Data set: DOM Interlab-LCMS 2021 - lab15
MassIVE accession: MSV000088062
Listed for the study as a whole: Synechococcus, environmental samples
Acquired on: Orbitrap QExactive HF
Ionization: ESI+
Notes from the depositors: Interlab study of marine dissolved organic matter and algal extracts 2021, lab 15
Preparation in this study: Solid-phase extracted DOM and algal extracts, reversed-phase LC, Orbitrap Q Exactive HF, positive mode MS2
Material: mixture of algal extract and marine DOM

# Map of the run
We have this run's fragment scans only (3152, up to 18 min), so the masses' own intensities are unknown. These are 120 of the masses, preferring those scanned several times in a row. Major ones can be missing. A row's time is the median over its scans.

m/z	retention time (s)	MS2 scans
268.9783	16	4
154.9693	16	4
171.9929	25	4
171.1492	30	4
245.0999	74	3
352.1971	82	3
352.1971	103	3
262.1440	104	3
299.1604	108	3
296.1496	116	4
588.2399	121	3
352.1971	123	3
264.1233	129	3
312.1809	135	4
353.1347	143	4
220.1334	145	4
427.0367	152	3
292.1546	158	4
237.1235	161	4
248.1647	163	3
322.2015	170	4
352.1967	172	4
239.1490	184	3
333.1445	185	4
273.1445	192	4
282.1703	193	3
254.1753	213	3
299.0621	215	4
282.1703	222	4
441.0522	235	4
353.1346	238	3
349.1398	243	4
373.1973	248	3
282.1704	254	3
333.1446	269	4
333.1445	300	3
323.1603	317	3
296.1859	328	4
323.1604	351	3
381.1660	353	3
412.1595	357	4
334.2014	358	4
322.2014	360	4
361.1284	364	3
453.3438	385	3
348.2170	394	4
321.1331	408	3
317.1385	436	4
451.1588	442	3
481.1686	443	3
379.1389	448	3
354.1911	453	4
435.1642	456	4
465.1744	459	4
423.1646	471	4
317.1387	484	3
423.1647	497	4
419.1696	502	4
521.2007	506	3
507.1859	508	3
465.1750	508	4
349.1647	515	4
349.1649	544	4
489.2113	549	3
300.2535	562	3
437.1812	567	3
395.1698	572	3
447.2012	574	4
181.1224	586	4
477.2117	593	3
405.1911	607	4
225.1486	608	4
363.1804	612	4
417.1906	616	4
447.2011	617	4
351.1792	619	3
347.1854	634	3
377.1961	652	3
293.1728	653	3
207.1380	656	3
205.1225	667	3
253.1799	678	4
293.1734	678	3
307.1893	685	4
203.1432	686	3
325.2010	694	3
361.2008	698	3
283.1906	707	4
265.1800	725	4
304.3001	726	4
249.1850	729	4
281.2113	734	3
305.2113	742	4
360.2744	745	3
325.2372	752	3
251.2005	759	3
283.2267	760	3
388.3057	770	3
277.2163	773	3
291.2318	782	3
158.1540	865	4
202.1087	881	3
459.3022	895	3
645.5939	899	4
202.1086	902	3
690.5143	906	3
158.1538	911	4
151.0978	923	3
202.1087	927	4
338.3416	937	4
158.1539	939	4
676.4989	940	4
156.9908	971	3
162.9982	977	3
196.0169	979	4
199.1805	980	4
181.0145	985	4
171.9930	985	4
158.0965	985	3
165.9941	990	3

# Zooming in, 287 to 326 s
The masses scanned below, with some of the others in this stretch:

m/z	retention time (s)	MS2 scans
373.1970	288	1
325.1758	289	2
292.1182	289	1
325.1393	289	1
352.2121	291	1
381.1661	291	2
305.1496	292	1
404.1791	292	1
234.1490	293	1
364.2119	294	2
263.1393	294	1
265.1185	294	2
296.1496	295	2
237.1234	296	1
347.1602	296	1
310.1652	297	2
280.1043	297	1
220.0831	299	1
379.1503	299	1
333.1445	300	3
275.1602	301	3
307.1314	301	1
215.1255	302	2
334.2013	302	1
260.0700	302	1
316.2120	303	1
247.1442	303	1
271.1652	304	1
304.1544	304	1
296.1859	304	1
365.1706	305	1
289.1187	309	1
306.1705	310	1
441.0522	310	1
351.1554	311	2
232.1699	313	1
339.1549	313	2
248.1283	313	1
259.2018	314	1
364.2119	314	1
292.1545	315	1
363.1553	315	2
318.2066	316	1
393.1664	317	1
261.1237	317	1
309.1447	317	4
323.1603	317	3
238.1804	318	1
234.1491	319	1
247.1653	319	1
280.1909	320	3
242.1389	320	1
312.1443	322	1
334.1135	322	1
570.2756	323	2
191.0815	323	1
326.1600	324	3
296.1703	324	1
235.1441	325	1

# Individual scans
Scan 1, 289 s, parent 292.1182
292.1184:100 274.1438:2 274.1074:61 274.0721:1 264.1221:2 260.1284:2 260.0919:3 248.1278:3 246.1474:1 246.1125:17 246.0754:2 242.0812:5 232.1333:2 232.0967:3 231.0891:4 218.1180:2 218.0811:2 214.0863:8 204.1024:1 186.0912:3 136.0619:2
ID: Ion formula C15H18NO5+; adduct and structure open.
Fragment ions: 292.1184 = C15H18NO5+ precursor; 274.1074 = C15H16NO4+ (H2O lost); 260.0919 = C14H14NO4+ (CH4O lost); 248.1278 = C14H18NO3+ (CO2 lost); 246.1125 = C14H16NO3+ (CH2O2 lost); 242.0812 = C14H12NO3+; 232.0967 = C13H14NO3+ (C2H4O2 lost); 214.0863 = C13H12NO2+ (C2H6O3 lost); 186.0912 = C12H12NO+

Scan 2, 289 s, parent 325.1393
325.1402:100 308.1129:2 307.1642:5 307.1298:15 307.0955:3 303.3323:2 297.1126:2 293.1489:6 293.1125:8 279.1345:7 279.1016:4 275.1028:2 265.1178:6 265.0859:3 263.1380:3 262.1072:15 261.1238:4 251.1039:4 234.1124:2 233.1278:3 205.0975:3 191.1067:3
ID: Likely formula C15H20N2O6 ([M+H]+, ion C15H21N2O6+).
Fragment ions: 325.1402 = C15H21N2O6+ precursor; 308.1129 = C15H18NO6+ (NH3 lost); 307.1298 = C15H19N2O5+ (H2O lost); 279.1345 = C14H19N2O4+ (CH2O2 lost); 275.1028 = C14H15N2O4+; 262.1072 = C14H16NO4+ (CH5NO2 lost); 261.1238 = C14H17N2O3+ (CH2O2 + H2O lost); 251.1039 = C12H15N2O4+ (C3H6O2 lost); 234.1124 = C13H16NO3+ (C2H5NO3 lost); 205.0975 = C11H13N2O2+; 191.1067 = C12H15O2+

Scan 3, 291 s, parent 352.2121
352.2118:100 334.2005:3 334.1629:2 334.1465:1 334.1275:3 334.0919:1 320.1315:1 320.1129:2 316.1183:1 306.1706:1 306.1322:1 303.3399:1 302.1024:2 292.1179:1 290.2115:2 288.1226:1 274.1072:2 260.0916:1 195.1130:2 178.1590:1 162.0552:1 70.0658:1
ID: Tentative composition C19H30NO5+. This ion alone may not settle the call.

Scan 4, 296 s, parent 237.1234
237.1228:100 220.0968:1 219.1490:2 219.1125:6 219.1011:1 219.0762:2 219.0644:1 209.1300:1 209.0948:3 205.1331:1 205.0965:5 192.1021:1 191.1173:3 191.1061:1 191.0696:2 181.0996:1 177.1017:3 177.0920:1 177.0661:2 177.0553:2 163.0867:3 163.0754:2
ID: Ion formula C12H17N2O3+; adduct and structure open. A better scan would help confirm this.

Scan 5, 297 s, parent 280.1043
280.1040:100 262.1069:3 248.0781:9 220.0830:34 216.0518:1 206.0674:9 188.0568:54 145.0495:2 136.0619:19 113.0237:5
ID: Likely formula C11H13N5O4 ([M+H]+, ion C11H14N5O4+). Class: Carboxylic acids and derivatives.
Fragment ions: 280.1040 = C11H14N5O4+ precursor; 248.0781 = C10H10N5O3+ (CH4O lost); 220.0830 = C9H10N5O2+ (C2H4O2 lost); 206.0674 = C8H8N5O2+ (C3H6O2 lost); 188.0568 = C8H6N5O+ (C3H8O3 lost); 136.0619 = C5H6N5+; 113.0237 = C5H5O3+
Structure candidates for C11H13N5O4 [M+H]+, most likely first: 0.17 COC(=O)CC(Nc1ncnc2nc[nH]c12)C(=O)OC (in silico); 0.83 other

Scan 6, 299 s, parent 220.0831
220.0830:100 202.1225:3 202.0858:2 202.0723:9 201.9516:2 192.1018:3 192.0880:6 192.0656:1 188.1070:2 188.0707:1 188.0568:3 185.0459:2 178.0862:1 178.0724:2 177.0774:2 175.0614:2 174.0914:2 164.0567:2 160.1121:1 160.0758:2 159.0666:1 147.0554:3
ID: Likely formula C9H9N5O2 ([M+H]+, ion C9H10N5O2+).
Fragment ions: 220.0830 = C9H10N5O2+ precursor; 202.0723 = C9H8N5O+ (H2O lost); 192.0880 = C8H10N5O+ (CO lost); 192.0656 = C8H8N4O2+•; 188.0568 = C8H6N5O+ (CH4O lost); 185.0459 = C9H5N4O+ (H2O + NH3 lost); 178.0862 = C8H10N4O+•; 178.0724 = C7H8N5O+ (C2H2O lost); 177.0774 = C8H9N4O+ (HNCO lost); 175.0614 = C8H7N4O+ (CH3NO lost); 164.0567 = C6H6N5O+ (C3H4O lost); 159.0666 = C8H7N4+ (CH3NO2 lost); 147.0554 = C8H7N2O+ (CH3N3O lost)

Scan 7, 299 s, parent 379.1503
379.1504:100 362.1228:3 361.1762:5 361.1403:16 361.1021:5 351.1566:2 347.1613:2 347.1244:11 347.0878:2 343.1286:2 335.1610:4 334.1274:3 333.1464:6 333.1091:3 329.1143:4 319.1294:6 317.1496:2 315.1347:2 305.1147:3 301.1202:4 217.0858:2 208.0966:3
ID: Ion formula C18H23N2O7+; adduct and structure open.
Fragment ions: 379.1504 = C18H23N2O7+ precursor; 361.1403 = C18H21N2O6+ (H2O lost); 351.1566 = C17H23N2O6+ (CO lost); 347.1244 = C17H19N2O6+ (CH4O lost); 335.1610 = C17H23N2O5+ (CO2 lost); 333.1091 = C16H17N2O6+ (C2H6O lost); 329.1143 = C17H17N2O5+; 319.1294 = C16H19N2O5+ (C2H4O2 lost); 317.1496 = C17H21N2O4+ (CH2O3 lost); 315.1347 = C17H19N2O4+ (CH2O2 + H2O lost); 305.1147 = C15H17N2O5+ (C3H6O2 lost); 217.0858 = C13H13O3+; 208.0966 = C11H14NO3+

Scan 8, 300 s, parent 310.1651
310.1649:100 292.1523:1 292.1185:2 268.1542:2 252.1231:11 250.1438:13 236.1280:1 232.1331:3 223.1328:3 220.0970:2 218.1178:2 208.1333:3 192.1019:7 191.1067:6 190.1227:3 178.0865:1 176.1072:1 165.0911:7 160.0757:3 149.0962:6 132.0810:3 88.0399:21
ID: Ion formula C16H24NO5+; adduct and structure open.
Fragment ions: 310.1649 = C16H24NO5+ precursor; 268.1542 = C14H22NO4+ (C2H2O lost); 252.1231 = C13H18NO4+ (C3H6O lost); 250.1438 = C14H20NO3+ (C2H4O2 lost); 236.1280 = C13H18NO3+ (C3H6O2 lost); 232.1331 = C14H18NO2+ (C2H6O3 lost); 223.1328 = C13H19O3+ (C3H5NO2 lost); 220.0970 = C12H14NO3+ (C4H10O2 lost); 218.1178 = C13H16NO2+ (C3H8O3 lost); 208.1333 = C12H18NO2+; 192.1019 = C11H14NO2+; 191.1067 = C12H15O2+; 190.1227 = C12H16NO+; 178.0865 = C10H12NO2+; 176.1072 = C11H14NO+; 165.0911 = C10H13O2+; 160.0757 = C10H10NO+; 149.0962 = C10H13O+; 132.0810 = C9H10N+; 88.0399 = C3H6NO2+

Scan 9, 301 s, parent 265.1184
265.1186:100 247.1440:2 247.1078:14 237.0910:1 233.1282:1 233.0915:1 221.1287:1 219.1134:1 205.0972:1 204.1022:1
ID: Likely formula C13H16N2O4 ([M+H]+, ion C13H17N2O4+).
Fragment ions: 265.1186 = C13H17N2O4+ precursor; 247.1078 = C13H15N2O3+ (H2O lost); 221.1287 = C12H17N2O2+ (CO2 lost); 205.0972 = C11H13N2O2+ (C2H4O2 lost); 204.1022 = C12H14NO2+ (CH3NO2 lost)

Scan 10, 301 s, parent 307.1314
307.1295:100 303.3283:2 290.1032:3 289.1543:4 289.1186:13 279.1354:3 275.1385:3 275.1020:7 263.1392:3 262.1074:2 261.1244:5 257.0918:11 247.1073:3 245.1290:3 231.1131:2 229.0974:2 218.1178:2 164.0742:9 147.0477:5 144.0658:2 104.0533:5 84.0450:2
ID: Mass differences fit C8H13NO5 to 104.0533. Low-mass fragments fit 144.0658 C6H10NO3+, 84.0450 C4H6NO+. Commonly read as 84.0450 (glutamate or glutamine fragment), though other structures fit.

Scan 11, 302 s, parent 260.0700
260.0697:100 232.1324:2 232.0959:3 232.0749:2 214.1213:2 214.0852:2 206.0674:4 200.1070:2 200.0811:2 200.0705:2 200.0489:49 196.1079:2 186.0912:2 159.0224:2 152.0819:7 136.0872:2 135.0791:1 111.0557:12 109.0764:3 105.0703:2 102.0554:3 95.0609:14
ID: Likely formula C9H13N3O4S ([M+H]+, ion C9H14N3O4S+). Class: Carboxylic acids and derivatives.
Fragment ions: 260.0697 = C9H14N3O4S+ precursor; 232.0749 = C8H14N3O3S+ (CO lost); 200.0489 = C7H10N3O2S+ (C2H4O2 lost); 196.1079 = C9H14N3O2+ (O2S lost); 152.0819 = C7H10N3O+; 111.0557 = C5H7N2O+; 109.0764 = C6H9N2+; 102.0554 = C4H8NO2+; 95.0609 = C5H7N2+

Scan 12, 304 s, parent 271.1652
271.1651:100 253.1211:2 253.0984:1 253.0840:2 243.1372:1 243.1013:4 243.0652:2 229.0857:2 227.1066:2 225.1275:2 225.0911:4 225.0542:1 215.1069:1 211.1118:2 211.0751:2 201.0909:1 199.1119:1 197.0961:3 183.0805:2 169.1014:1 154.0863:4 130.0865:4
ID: Tentative composition C13H23N2O4+. The call may need more than this one scan.

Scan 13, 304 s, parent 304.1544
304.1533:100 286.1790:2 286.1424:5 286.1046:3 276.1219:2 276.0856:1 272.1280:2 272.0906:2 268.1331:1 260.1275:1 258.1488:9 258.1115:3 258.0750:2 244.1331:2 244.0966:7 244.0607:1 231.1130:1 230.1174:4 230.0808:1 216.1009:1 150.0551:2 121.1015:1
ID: Ion formula C17H22NO4+; adduct and structure open.
Fragment ions: 304.1533 = C17H22NO4+ precursor; 272.1280 = C16H18NO3+ (CH4O lost); 268.1331 = C17H18NO2+ (2 H2O lost); 258.1488 = C16H20NO2+ (CH2O2 lost); 244.1331 = C15H18NO2+ (C2H4O2 lost); 244.0966 = C14H14NO3+ (C3H8O lost); 230.1174 = C14H16NO2+ (C3H6O2 lost); 230.0808 = C13H12NO3+ (C4H10O lost); 150.0551 = C8H8NO2+; 121.1015 = C9H13+

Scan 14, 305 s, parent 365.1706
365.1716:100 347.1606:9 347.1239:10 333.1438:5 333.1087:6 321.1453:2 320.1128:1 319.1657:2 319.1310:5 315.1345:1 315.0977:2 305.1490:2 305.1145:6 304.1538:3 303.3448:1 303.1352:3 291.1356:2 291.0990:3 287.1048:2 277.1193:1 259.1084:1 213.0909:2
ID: Tentative composition C18H25N2O6+. This ion alone may not settle the call.
Fragment ions: 365.1716 = C18H25N2O6+ precursor; 347.1606 = C18H23N2O5+ (H2O lost); 321.1453 = C16H21N2O5+ (C2H4O lost); 320.1128 = C16H18NO6+ (C2H7N lost); 319.1657 = C17H23N2O4+ (CH2O2 lost); 315.1345 = C17H19N2O4+; 305.1145 = C15H17N2O5+ (C3H8O lost); 303.1352 = C16H19N2O4+ (C2H6O2 lost); 291.1356 = C15H19N2O4+ (C3H6O2 lost); 291.0990 = C14H15N2O5+ (C4H10O lost); 277.1193 = C14H17N2O4+ (C4H8O2 lost); 259.1084 = C14H15N2O3+; 213.0909 = C14H13O2+

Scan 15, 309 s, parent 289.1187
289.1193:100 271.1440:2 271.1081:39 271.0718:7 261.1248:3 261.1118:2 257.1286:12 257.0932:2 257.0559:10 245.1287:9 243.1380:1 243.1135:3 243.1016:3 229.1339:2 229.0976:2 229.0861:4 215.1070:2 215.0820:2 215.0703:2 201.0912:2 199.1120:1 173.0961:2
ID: Ion formula C15H17N2O4+; adduct and structure open.
Fragment ions: 289.1193 = C15H17N2O4+ precursor; 271.1081 = C15H15N2O3+ (H2O lost); 261.1248 = C14H17N2O3+ (CO lost); 257.0932 = C14H13N2O3+ (CH4O lost); 245.1287 = C14H17N2O2+ (CO2 lost); 243.1135 = C14H15N2O2+ (CH2O2 lost); 229.0976 = C13H13N2O2+ (C2H4O2 lost); 229.0861 = C14H13O3+ (CH4N2O lost); 215.1070 = C14H15O2+ (CH2N2O2 lost); 215.0820 = C12H11N2O2+ (C3H6O2 lost); 215.0703 = C13H11O3+ (C2H6N2O lost); 201.0912 = C13H13O2+ (C2H4N2O2 lost); 173.0961 = C12H13O+

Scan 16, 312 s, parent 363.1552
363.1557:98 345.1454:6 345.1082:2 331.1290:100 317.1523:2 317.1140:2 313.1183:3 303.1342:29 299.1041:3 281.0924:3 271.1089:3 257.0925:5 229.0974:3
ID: Likely formula C18H22N2O6 ([M+H]+, ion C18H23N2O6+).
Fragment ions: 363.1557 = C18H23N2O6+ precursor; 345.1454 = C18H21N2O5+ (H2O lost); 331.1290 = C17H19N2O5+ (CH4O lost); 303.1342 = C16H19N2O4+ (C2H4O2 lost); 257.0925 = C14H13N2O3+

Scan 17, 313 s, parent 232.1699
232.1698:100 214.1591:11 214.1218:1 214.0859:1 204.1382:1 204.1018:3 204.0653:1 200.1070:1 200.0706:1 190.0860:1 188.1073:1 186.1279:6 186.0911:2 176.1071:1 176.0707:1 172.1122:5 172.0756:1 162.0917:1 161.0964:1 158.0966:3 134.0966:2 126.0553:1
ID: Ion formula C15H22NO+; adduct and structure open.
Fragment ions: 232.1698 = C15H22NO+ precursor; 214.1591 = C15H20N+ (H2O lost); 204.1382 = C13H18NO+ (C2H4 lost); 188.1073 = C12H14NO+ (C3H8 lost); 186.1279 = C13H16N+ (C2H6O lost); 176.1071 = C11H14NO+ (C4H8 lost); 172.1122 = C12H14N+ (C3H8O lost); 162.0917 = C10H12NO+ (C5H10 lost); 161.0964 = C11H13O+ (C4H9N lost); 158.0966 = C11H12N+ (C4H10O lost); 134.0966 = C9H12N+ (C6H10O lost)

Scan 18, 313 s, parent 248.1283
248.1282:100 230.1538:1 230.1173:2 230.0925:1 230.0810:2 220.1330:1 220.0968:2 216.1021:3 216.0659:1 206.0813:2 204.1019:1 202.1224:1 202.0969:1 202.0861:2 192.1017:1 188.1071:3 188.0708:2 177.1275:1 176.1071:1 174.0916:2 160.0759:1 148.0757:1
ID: Ion formula C14H18NO3+; adduct and structure open.
Fragment ions: 248.1282 = C14H18NO3+ precursor; 230.1173 = C14H16NO2+ (H2O lost); 220.1330 = C13H18NO2+ (CO lost); 220.0968 = C12H14NO3+ (C2H4 lost); 216.1021 = C13H14NO2+ (CH4O lost); 206.0813 = C11H12NO3+ (C3H6 lost); 204.1019 = C12H14NO2+ (C2H4O lost); 202.1224 = C13H16NO+ (CH2O2 lost); 202.0861 = C12H12NO2+ (C2H6O lost); 192.1017 = C11H14NO2+ (C3H4O lost); 188.1071 = C12H14NO+ (C2H4O2 lost); 188.0708 = C11H10NO2+ (C3H8O lost); 177.1275 = C12H17O+ (C2HNO2 lost); 176.1071 = C11H14NO+ (C3H4O2 lost); 174.0916 = C11H12NO+ (C3H6O2 lost); 160.0759 = C10H10NO+ (C4H8O2 lost); 148.0757 = C9H10NO+

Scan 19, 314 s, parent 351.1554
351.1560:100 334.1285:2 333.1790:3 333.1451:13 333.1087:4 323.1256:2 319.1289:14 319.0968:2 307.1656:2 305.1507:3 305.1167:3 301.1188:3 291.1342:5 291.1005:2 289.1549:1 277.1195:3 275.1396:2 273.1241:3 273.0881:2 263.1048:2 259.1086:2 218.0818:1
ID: Tentative composition C17H23N2O6+.
Fragment ions: 351.1560 = C17H23N2O6+ precursor; 334.1285 = C17H20NO6+ (NH3 lost); 333.1451 = C17H21N2O5+ (H2O lost); 319.1289 = C16H19N2O5+ (CH4O lost); 307.1656 = C16H23N2O4+ (CO2 lost); 305.1507 = C16H21N2O4+ (CH2O2 lost); 301.1188 = C16H17N2O4+; 291.1342 = C15H19N2O4+ (C2H4O2 lost); 289.1549 = C16H21N2O3+ (CH2O3 lost); 277.1195 = C14H17N2O4+ (C3H6O2 lost); 275.1396 = C15H19N2O3+ (C2H4O3 lost); 273.1241 = C15H17N2O3+ (C2H6O3 lost); 273.0881 = C14H13N2O4+; 259.1086 = C14H15N2O3+ (C3H8O3 lost); 218.0818 = C12H12NO3+

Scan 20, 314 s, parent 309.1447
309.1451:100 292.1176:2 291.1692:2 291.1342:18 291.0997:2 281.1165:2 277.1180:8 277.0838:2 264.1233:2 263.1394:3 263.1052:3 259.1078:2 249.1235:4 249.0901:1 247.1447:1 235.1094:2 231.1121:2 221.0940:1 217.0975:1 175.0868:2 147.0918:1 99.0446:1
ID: Ion formula C15H21N2O5+; adduct and structure open.
Fragment ions: 309.1451 = C15H21N2O5+ precursor; 291.1342 = C15H19N2O4+ (H2O lost); 277.1180 = C14H17N2O4+ (CH4O lost); 264.1233 = C14H18NO4+ (CH3NO lost); 263.1394 = C14H19N2O3+ (CH2O2 lost); 259.1078 = C14H15N2O3+; 249.1235 = C13H17N2O3+ (C2H4O2 lost); 247.1447 = C14H19N2O2+ (CH2O3 lost); 217.0975 = C12H13N2O2+ (C3H8O3 lost); 175.0868 = C10H11N2O+; 147.0918 = C9H11N2+; 99.0446 = C5H7O2+

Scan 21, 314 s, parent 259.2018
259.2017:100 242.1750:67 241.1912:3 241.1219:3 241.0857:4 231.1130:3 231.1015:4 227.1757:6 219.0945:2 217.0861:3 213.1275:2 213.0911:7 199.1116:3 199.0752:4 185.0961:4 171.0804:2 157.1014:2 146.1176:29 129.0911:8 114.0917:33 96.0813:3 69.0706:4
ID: Likely formula C13H26N2O3 ([M+H]+, ion C13H27N2O3+).
Fragment ions: 259.2017 = C13H27N2O3+ precursor; 242.1750 = C13H24NO3+ (NH3 lost); 241.1912 = C13H25N2O2+ (H2O lost); 227.1757 = C12H23N2O2+ (CH4O lost); 146.1176 = C7H16NO2+; 129.0911 = C7H13O2+; 114.0917 = C6H12NO+; 69.0706 = C5H9+
Structure candidates for C13H26N2O3 [M+H]+, most likely first: 0.21 methyl 6-(6-aminohexanoylamino)hexanoate, COC(=O)CCCCCNC(=O)CCCCCN (in silico); 0.79 other

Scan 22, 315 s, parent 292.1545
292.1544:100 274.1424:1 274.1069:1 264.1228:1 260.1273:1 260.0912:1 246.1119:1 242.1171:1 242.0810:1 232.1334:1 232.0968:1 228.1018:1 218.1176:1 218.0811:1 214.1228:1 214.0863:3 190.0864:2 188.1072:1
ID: Ion formula C16H22NO4+; adduct and structure open.
Fragment ions: 292.1544 = C16H22NO4+ precursor; 264.1228 = C14H18NO4+ (C2H4 lost); 232.1334 = C14H18NO2+ (C2H4O2 lost); 232.0968 = C13H14NO3+ (C3H8O lost); 228.1018 = C14H14NO2+; 218.1176 = C13H16NO2+ (C3H6O2 lost); 218.0811 = C12H12NO3+ (C4H10O lost); 214.1228 = C14H16NO+ (C2H6O3 lost); 214.0863 = C13H12NO2+; 190.0864 = C11H12NO2+; 188.1072 = C12H14NO+

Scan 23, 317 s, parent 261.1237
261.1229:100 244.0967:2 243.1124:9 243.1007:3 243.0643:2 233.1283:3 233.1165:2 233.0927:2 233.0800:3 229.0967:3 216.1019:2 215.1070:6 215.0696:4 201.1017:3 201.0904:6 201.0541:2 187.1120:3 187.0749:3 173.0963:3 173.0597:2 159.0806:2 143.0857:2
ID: Ion formula C14H17N2O3+; adduct and structure open.

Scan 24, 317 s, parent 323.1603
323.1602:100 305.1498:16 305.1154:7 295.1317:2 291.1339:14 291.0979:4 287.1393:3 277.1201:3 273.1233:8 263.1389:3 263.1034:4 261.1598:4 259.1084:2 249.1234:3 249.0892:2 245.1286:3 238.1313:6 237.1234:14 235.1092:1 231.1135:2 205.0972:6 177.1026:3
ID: Ion formula C16H23N2O5+; adduct and structure open.
Fragment ions: 323.1602 = C16H23N2O5+ precursor; 305.1498 = C16H21N2O4+ (H2O lost); 291.1339 = C15H19N2O4+ (CH4O lost); 287.1393 = C16H19N2O3+ (2 H2O lost); 273.1233 = C15H17N2O3+; 263.1389 = C14H19N2O3+ (C2H4O2 lost); 263.1034 = C13H15N2O4+ (C3H8O lost); 261.1598 = C15H21N2O2+ (CH2O3 lost); 259.1084 = C14H15N2O3+; 249.1234 = C13H17N2O3+ (C3H6O2 lost); 245.1286 = C14H17N2O2+ (C2H6O3 lost); 238.1313 = C12H18N2O3+•; 237.1234 = C12H17N2O3+ (C4H6O2 lost); 235.1092 = C12H15N2O3+ (C4H8O2 lost); 231.1135 = C13H15N2O2+ (C3H8O3 lost); 205.0972 = C11H13N2O2+; 177.1026 = C10H13N2O+

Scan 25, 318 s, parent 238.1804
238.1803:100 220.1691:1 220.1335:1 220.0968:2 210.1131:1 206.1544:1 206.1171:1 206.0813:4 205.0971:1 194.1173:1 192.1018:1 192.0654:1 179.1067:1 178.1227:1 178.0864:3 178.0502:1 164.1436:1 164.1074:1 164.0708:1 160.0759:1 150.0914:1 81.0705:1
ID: Mass differences fit CH4O to 206.1544, C3H9N to 179.1067. Low-mass fragments fit 164.1436 C11H18N+, 164.1074 C10H14NO+, 150.0914 C9H12NO+, 81.0705 C6H9+.

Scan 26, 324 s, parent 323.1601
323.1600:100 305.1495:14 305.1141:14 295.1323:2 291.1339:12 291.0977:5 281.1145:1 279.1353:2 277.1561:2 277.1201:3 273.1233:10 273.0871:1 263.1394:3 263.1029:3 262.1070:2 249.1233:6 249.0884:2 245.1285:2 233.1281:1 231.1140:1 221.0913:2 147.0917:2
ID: Tentative composition C16H23N2O5+.
Fragment ions: 323.1600 = C16H23N2O5+ precursor; 305.1495 = C16H21N2O4+ (H2O lost); 291.1339 = C15H19N2O4+ (CH4O lost); 281.1145 = C13H17N2O5+ (C3H6 lost); 279.1353 = C14H19N2O4+ (C2H4O lost); 277.1561 = C15H21N2O3+ (CH2O2 lost); 273.1233 = C15H17N2O3+; 263.1394 = C14H19N2O3+ (C2H4O2 lost); 263.1029 = C13H15N2O4+ (C3H8O lost); 249.1233 = C13H17N2O3+ (C3H6O2 lost); 249.0884 = C12H13N2O4+ (C4H10O lost); 245.1285 = C14H17N2O2+ (C2H6O3 lost); 233.1281 = C13H17N2O2+ (C3H6O3 lost); 231.1140 = C13H15N2O2+ (C3H8O3 lost); 147.0917 = C9H11N2+

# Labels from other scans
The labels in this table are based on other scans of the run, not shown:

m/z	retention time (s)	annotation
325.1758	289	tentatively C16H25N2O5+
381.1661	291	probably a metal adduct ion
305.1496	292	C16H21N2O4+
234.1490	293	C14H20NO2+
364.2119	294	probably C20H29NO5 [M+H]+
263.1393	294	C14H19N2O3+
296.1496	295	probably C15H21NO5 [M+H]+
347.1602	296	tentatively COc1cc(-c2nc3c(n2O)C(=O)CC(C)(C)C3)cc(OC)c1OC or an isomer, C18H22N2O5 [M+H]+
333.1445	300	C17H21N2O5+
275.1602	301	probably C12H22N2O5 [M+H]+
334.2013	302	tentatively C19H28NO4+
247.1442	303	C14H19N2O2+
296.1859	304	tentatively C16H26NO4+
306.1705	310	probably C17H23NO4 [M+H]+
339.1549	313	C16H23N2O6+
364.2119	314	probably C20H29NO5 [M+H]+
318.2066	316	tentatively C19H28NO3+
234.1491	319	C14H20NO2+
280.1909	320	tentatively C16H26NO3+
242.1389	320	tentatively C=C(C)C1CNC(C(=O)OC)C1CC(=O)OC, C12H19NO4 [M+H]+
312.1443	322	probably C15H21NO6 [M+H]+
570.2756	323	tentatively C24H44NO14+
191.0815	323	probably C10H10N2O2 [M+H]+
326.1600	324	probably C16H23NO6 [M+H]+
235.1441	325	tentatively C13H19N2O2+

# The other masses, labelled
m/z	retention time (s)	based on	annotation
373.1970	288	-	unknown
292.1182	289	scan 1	C15H18NO5+
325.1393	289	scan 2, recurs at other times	probably C15H20N2O6 [M+H]+ (perhaps background, or a peak's tail)
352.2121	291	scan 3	tentatively C19H30NO5+
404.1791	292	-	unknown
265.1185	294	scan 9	probably C13H16N2O4 [M+H]+
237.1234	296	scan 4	probably C12H17N2O3+
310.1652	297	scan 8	C16H24NO5+
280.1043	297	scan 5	probably C11H13N5O4 [M+H]+
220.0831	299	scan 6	probably C9H9N5O2 [M+H]+
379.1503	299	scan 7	C18H23N2O7+
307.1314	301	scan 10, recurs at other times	unknown (perhaps background, or a peak's tail)
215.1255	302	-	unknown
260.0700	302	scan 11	probably C9H13N3O4S [M+H]+
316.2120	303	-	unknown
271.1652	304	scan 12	tentatively C13H23N2O4+
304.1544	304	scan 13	C17H22NO4+
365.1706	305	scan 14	tentatively C18H25N2O6+
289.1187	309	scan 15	C15H17N2O4+
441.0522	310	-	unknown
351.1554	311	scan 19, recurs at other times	tentatively C17H23N2O6+ (perhaps background, or a peak's tail)
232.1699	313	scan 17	C15H22NO+
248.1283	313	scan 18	C14H18NO3+
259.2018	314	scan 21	probably C13H26N2O3 [M+H]+
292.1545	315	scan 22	C16H22NO4+
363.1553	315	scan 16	probably C18H22N2O6 [M+H]+
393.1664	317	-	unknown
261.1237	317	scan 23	probably C14H17N2O3+
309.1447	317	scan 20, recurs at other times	C15H21N2O5+ (perhaps background, or a peak's tail)
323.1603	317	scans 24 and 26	C16H23N2O5+
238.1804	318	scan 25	unknown
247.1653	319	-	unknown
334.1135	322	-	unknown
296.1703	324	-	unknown